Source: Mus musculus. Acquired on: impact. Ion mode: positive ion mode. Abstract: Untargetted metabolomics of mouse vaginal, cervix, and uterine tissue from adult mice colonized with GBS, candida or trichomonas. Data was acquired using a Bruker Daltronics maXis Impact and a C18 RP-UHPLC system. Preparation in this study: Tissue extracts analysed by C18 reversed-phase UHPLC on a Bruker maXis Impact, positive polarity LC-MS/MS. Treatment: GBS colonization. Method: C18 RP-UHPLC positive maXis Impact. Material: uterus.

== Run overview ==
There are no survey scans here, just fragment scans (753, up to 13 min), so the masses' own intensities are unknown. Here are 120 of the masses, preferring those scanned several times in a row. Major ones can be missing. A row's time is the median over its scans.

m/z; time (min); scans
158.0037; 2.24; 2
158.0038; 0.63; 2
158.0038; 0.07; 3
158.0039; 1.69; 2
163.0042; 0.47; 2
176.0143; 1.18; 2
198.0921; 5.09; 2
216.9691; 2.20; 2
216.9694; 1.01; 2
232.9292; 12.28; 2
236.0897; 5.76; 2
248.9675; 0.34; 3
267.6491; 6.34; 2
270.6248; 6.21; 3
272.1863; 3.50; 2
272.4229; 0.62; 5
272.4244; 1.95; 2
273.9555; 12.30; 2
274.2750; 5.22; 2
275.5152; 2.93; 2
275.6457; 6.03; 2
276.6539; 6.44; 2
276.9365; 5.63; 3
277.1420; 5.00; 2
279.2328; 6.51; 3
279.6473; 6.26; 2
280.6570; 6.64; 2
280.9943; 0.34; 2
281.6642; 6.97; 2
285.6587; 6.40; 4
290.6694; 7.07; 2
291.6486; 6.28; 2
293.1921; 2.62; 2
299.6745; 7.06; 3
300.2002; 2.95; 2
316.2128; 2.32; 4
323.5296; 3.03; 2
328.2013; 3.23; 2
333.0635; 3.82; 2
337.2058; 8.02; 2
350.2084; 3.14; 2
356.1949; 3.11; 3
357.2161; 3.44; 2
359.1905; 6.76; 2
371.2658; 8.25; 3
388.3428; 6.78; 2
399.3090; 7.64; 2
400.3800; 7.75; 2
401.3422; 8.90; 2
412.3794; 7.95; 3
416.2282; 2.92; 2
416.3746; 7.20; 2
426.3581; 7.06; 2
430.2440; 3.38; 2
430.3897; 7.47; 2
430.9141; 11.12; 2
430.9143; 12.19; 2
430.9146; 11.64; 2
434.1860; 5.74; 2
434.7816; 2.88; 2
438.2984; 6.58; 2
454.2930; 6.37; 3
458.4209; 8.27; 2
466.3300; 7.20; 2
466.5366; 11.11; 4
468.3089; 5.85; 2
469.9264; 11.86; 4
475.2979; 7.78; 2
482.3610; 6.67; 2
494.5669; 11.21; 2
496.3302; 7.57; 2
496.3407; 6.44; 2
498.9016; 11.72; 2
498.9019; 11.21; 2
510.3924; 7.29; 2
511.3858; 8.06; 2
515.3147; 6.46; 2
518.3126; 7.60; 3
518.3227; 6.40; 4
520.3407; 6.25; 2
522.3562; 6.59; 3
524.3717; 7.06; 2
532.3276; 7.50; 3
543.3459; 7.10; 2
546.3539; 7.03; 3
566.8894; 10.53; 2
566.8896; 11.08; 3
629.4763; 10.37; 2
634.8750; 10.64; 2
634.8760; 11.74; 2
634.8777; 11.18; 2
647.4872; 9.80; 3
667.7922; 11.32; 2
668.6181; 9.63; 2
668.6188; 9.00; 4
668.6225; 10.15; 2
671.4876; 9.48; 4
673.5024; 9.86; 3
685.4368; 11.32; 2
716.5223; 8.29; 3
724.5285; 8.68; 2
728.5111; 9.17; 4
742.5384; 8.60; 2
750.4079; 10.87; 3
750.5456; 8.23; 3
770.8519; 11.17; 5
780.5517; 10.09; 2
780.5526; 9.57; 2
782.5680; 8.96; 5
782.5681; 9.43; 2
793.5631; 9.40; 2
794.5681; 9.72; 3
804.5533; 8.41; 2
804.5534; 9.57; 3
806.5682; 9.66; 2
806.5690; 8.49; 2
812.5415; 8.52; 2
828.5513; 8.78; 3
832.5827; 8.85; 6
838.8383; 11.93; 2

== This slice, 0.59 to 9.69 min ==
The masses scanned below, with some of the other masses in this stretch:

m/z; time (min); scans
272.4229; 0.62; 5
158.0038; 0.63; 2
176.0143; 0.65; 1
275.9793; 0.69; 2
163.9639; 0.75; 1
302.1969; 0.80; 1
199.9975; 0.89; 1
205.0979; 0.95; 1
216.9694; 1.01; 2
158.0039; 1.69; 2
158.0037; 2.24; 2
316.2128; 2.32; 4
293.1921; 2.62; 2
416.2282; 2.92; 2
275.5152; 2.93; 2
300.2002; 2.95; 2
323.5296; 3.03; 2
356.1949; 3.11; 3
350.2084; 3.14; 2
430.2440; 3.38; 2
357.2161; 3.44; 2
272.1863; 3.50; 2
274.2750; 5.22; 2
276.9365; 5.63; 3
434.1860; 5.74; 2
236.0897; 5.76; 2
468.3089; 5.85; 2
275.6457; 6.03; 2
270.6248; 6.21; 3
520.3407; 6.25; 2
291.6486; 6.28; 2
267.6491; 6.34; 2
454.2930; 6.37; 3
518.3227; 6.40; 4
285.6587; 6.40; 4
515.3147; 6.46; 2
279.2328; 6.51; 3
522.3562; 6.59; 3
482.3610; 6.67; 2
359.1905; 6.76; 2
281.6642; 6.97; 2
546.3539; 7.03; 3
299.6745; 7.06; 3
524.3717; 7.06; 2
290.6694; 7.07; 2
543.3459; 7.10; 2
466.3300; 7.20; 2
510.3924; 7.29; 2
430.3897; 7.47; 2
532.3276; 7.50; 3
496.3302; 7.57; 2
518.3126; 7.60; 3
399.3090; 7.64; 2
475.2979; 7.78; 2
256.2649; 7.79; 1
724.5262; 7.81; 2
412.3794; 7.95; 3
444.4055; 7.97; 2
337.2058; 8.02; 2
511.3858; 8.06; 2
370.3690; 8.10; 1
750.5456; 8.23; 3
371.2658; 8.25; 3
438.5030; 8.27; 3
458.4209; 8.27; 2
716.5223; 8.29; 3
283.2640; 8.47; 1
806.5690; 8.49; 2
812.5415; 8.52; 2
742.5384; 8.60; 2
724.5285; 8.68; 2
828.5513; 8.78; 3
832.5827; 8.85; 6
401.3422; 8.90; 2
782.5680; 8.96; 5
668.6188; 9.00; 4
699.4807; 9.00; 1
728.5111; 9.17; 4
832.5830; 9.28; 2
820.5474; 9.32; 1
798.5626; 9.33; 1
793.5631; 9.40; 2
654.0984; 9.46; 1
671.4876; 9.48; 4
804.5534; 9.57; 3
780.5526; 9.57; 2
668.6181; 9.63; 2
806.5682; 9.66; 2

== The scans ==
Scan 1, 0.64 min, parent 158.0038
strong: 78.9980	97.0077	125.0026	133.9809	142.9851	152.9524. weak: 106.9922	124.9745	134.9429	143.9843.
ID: Likely inorganic or metal-containing ion.

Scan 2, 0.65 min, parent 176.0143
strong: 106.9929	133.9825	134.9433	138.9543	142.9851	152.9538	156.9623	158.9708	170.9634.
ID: Likely inorganic or metal-containing ion.

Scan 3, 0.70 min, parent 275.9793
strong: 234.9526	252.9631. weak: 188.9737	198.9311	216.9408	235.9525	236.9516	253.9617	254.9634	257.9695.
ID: Likely inorganic or metal-containing ion.

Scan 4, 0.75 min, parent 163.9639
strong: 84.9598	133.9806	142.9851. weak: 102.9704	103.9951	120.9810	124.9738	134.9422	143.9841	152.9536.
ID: Likely inorganic or metal-containing ion.

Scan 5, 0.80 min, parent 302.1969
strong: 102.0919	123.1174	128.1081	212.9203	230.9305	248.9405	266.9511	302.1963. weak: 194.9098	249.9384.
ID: Tentatively CC1(C)CC(OC(=O)CCC(=O)O)CC(C)(C)N1CCO (C15H27NO5, [M+H]+).

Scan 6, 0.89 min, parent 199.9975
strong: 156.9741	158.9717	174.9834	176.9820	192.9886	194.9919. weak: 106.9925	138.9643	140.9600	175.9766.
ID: Likely inorganic or metal-containing ion.

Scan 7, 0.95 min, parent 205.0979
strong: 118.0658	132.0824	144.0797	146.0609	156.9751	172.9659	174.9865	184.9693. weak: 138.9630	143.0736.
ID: Ion formula C11H13N2O2+; adduct and structure open. Some main peaks are unassigned, so the spectrum may be mixed.

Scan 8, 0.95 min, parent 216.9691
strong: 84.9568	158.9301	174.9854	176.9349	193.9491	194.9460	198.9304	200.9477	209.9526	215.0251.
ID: Likely inorganic or metal-containing ion.

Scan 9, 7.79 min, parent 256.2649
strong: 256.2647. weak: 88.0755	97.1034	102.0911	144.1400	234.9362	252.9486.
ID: Ion formula probably C16H34NO+.

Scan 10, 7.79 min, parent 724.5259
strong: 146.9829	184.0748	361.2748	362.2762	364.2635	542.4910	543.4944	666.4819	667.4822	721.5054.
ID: Fragment formulas: 364.2635 C18H39NO4P+, 361.2748 C23H37O3+, 184.0748 C5H15NO4P+. Ion formula C41H75NO7P+; adduct and structure open.

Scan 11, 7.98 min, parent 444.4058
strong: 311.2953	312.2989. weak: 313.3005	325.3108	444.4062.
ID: Ion formula probably C26H54NO4+.
Chance of each structure for C26H54NO4 [M]+:
- CCCCCCCCCCCCCCCCCC(=O)OCC[N+](C)(C)CCOCCO (in silico) 0.11
- something else 0.89

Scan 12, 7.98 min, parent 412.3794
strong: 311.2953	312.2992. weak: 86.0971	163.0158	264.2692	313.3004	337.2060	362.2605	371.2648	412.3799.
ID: Ion formula probably C25H50NO3+.
Chance of each structure for C25H50NO3 [M]+:
- 2-(4-methylmorpholin-4-ium-4-yl)ethyl octadecanoate, CCCCCCCCCCCCCCCCCC(=O)OCC[N+]1(C)CCOCC1 0.24
- something else 0.76

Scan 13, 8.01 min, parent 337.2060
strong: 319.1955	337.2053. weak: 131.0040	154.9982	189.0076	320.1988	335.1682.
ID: Neutral losses: H2O to 319.1955. Ion formula probably C19H30ClN2O+. A better scan would help confirm this.

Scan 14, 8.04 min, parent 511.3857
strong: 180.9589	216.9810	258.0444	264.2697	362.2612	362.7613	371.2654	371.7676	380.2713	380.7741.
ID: Not annotated.

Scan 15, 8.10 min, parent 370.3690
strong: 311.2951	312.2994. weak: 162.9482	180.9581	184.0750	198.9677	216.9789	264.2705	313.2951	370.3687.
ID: [M]+ of C23H48NO2; probably Choline stearate, CCCCCCCCCCCCCCCCCC(=O)OCC[N+](C)(C)C or a near isomer. A better scan would help confirm this.

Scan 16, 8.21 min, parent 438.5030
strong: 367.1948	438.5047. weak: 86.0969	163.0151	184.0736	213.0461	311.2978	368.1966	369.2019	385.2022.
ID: No annotation.

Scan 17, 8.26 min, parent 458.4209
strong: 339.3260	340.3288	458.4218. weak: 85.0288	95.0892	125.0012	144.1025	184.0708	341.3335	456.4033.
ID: Candidate ion formulas, none certain: C27H56NO4+ 0.73. If C27H56NO4+: peaks explained: 339.3260 C22H43O2+, 85.0288 C4H5O2+.

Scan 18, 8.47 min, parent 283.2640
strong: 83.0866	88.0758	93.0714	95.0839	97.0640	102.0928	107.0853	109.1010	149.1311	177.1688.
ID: Ion C18H35O2+, likely [M+H]+ of C18H34O2; structure open.

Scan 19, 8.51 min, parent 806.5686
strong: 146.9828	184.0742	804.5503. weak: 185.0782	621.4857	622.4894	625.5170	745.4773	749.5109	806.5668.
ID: Ion C46H81NO8P+, likely [M+H]+ of C46H80NO8P; structure open. Class: Glycerophospholipids. A better scan would help confirm this.

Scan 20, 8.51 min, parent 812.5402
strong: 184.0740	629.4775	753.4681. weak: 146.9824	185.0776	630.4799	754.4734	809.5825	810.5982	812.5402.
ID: Neutral losses: C3H9N to 753.4681. Peaks explained: 753.4681 C39H71NaO10P+, 146.9824 C2H5NaO4P+. Ion formula probably C42H80NNaO10P+. Class: Glycerophospholipids.

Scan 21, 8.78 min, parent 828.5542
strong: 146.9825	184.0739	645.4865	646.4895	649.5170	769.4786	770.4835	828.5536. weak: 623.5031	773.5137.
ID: Ion formula probably C46H80NNaO8P+. Class: Glycerophospholipids.

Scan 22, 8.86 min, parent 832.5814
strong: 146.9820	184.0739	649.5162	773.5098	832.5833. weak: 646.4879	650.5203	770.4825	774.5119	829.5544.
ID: Neutral losses: C3H9N to 773.5098. Ion formula probably C46H84NNaO8P+. Class: Glycerophospholipids.

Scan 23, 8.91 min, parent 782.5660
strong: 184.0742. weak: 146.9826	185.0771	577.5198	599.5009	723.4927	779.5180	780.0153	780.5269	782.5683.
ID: Ion formula probably C42H82NNaO8P+.

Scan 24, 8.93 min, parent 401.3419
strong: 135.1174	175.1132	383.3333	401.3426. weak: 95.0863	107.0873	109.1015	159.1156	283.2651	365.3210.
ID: Neutral losses: H2O to 383.3333, 2 H2O to 365.3210. Fragments: 383.3333 C27H43O+, 175.1132 C12H15O+, 135.1174 C10H15+, 95.0863 C7H11+. Ion C27H45O2+, likely [M+H]+ of C27H44O2; structure open. Class: Steroids and steroid derivatives.

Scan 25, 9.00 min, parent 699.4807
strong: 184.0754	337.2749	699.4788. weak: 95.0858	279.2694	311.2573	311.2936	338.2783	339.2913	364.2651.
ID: Ion formula probably C38H69NO8P+. The selected precursor is its M+1 isotope peak.

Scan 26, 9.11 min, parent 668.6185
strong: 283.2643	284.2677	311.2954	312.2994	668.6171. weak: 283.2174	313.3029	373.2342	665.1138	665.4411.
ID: Ion formula probably C41H82NO5+.

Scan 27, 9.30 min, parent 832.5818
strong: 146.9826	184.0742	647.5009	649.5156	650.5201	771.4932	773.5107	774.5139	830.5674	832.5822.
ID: Neutral losses: C3H9N to 773.5107. Ion formula probably C46H84NNaO8P+. Class: Glycerophospholipids.

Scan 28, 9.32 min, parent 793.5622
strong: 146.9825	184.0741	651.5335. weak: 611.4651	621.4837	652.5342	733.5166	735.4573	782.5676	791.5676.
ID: Ion formula probably C45H79NO8P+.

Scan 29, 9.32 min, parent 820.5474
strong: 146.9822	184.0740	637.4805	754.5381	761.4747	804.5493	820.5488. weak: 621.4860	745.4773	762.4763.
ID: Neutral losses: C3H9N to 761.4747. Ion formula C44H80NNaO9P+; adduct and structure open. Class: Glycerophospholipids. A better scan would help confirm this.

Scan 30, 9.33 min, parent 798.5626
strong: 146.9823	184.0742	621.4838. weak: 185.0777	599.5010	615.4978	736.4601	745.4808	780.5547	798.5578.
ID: Likely the lipid PC 36:4;O (C44H80NO9P, [M+H]+). A better scan would help confirm this.

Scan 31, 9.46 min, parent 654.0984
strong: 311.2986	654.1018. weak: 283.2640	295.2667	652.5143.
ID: Likely inorganic or metal-containing ion. A better scan would help confirm this.

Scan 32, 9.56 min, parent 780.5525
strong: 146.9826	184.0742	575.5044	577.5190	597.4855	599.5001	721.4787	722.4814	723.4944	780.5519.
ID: A weak lead: PC 34:2, C42H80NO8P, [M+Na]+.

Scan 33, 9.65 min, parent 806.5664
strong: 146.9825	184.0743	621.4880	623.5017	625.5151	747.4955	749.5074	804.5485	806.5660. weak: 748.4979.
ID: Neutral losses: C3H9N to 747.4955. Assigned ions: 747.4955 C41H73NaO8P+, 146.9825 C2H5NaO4P+. Ion formula probably C44H82NNaO8P+. Class: Glycerophospholipids.

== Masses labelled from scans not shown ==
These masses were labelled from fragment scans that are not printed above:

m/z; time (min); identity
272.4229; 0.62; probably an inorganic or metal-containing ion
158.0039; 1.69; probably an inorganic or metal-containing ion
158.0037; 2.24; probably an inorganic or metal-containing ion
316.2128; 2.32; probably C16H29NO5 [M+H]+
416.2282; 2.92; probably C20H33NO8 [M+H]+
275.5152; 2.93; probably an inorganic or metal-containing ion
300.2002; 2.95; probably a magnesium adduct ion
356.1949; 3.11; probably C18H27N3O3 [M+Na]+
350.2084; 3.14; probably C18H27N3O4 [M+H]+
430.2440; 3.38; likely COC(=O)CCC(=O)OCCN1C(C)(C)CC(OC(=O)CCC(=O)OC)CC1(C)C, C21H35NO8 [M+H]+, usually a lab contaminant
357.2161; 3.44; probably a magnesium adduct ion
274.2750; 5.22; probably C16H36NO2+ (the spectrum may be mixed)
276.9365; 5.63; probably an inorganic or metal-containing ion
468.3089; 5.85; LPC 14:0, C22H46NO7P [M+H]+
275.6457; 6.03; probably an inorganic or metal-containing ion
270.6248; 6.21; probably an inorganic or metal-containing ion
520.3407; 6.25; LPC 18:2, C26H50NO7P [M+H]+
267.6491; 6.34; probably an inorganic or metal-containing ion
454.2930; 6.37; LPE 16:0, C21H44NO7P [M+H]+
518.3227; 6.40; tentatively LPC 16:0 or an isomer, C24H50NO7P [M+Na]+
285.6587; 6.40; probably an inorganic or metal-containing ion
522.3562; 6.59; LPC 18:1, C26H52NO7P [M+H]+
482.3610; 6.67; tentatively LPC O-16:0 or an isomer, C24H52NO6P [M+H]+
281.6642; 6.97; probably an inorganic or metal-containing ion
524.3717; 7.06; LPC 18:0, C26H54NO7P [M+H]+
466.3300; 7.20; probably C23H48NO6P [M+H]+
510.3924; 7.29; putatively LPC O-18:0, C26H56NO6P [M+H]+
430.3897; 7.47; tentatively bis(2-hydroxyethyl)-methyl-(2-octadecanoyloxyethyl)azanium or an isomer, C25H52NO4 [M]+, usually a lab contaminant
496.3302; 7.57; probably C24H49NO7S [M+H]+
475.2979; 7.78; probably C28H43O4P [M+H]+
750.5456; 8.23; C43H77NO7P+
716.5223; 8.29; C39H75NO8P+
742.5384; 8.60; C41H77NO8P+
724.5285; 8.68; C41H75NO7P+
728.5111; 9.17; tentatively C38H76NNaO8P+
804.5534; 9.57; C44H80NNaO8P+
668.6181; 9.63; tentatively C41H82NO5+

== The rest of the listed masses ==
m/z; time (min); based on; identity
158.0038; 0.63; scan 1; probably an inorganic or metal-containing ion
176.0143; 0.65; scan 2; probably an inorganic or metal-containing ion
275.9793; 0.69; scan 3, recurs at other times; probably an inorganic or metal-containing ion (perhaps background, or a peak's tail)
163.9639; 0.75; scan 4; probably an inorganic or metal-containing ion
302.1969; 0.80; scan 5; tentatively CC1(C)CC(OC(=O)CCC(=O)O)CC(C)(C)N1CCO, C15H27NO5 [M+H]+, usually a lab contaminant
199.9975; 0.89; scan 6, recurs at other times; probably an inorganic or metal-containing ion (perhaps background, or a peak's tail)
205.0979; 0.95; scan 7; probably C11H13N2O2+ (the spectrum may be mixed)
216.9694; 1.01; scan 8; probably an inorganic or metal-containing ion
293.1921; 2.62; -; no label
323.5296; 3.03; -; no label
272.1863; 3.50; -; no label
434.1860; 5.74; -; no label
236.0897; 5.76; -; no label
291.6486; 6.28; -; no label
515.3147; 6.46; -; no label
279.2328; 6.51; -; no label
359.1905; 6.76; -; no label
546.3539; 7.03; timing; probably [M+Na]+ of the molecule that gives 524.3717 (LPC 18:0)
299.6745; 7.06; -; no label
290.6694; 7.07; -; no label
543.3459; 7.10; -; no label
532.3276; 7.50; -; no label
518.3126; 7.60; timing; probably [M+Na]+ of the molecule that gives 496.3302 (C24H49NO7S)
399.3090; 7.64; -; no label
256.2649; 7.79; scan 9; tentatively C16H34NO+
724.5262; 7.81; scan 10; probably C41H75NO7P+
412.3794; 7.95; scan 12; tentatively C25H50NO3+
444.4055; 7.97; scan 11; tentatively C26H54NO4+
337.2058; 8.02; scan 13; tentatively C19H30ClN2O+
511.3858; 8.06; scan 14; no label
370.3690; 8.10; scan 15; likely Choline stearate or an isomer, C23H48NO2 [M]+
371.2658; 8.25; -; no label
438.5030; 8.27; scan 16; no label
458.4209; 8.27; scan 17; no label
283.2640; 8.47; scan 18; probably C18H34O2 [M+H]+
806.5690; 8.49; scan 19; probably C46H80NO8P [M+H]+
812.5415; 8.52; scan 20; tentatively C42H80NNaO10P+
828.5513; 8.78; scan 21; tentatively C46H80NNaO8P+
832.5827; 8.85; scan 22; tentatively C46H84NNaO8P+
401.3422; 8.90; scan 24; probably C27H44O2 [M+H]+
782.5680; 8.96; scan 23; tentatively C42H82NNaO8P+
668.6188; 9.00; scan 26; tentatively C41H82NO5+
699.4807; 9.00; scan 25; perhaps an isotope peak of C38H69NO8P+
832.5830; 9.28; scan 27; tentatively C46H84NNaO8P+
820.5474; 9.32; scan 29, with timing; probably [M+Na]+ of the molecule that gives 798.5626 (likely PC 36:4;O)
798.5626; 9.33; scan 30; likely PC 36:4;O, C44H80NO9P [M+H]+
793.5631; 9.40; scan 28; perhaps an isotope peak of C45H79NO8P+
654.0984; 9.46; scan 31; probably an inorganic or metal-containing ion
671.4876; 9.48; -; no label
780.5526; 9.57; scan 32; tentatively PC 34:2, C42H80NO8P [M+Na]+
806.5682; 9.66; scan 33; tentatively C44H82NNaO8P+

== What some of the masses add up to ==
- At 7.06 min, 2 masses probably come from one molecule, LPC 18:0 (C26H54NO7P): 524.3717 [M+H]+ and 546.3539 [M+Na]+.
- At 7.57 min, 2 masses probably come from one molecule, C24H49NO7S: 496.3302 [M+H]+ and 518.3126 [M+Na]+.
- At 9.33 min, 2 masses probably come from one molecule, likely PC 36:4;O (C44H80NO9P): 798.5626 [M+H]+ and 820.5474 [M+Na]+.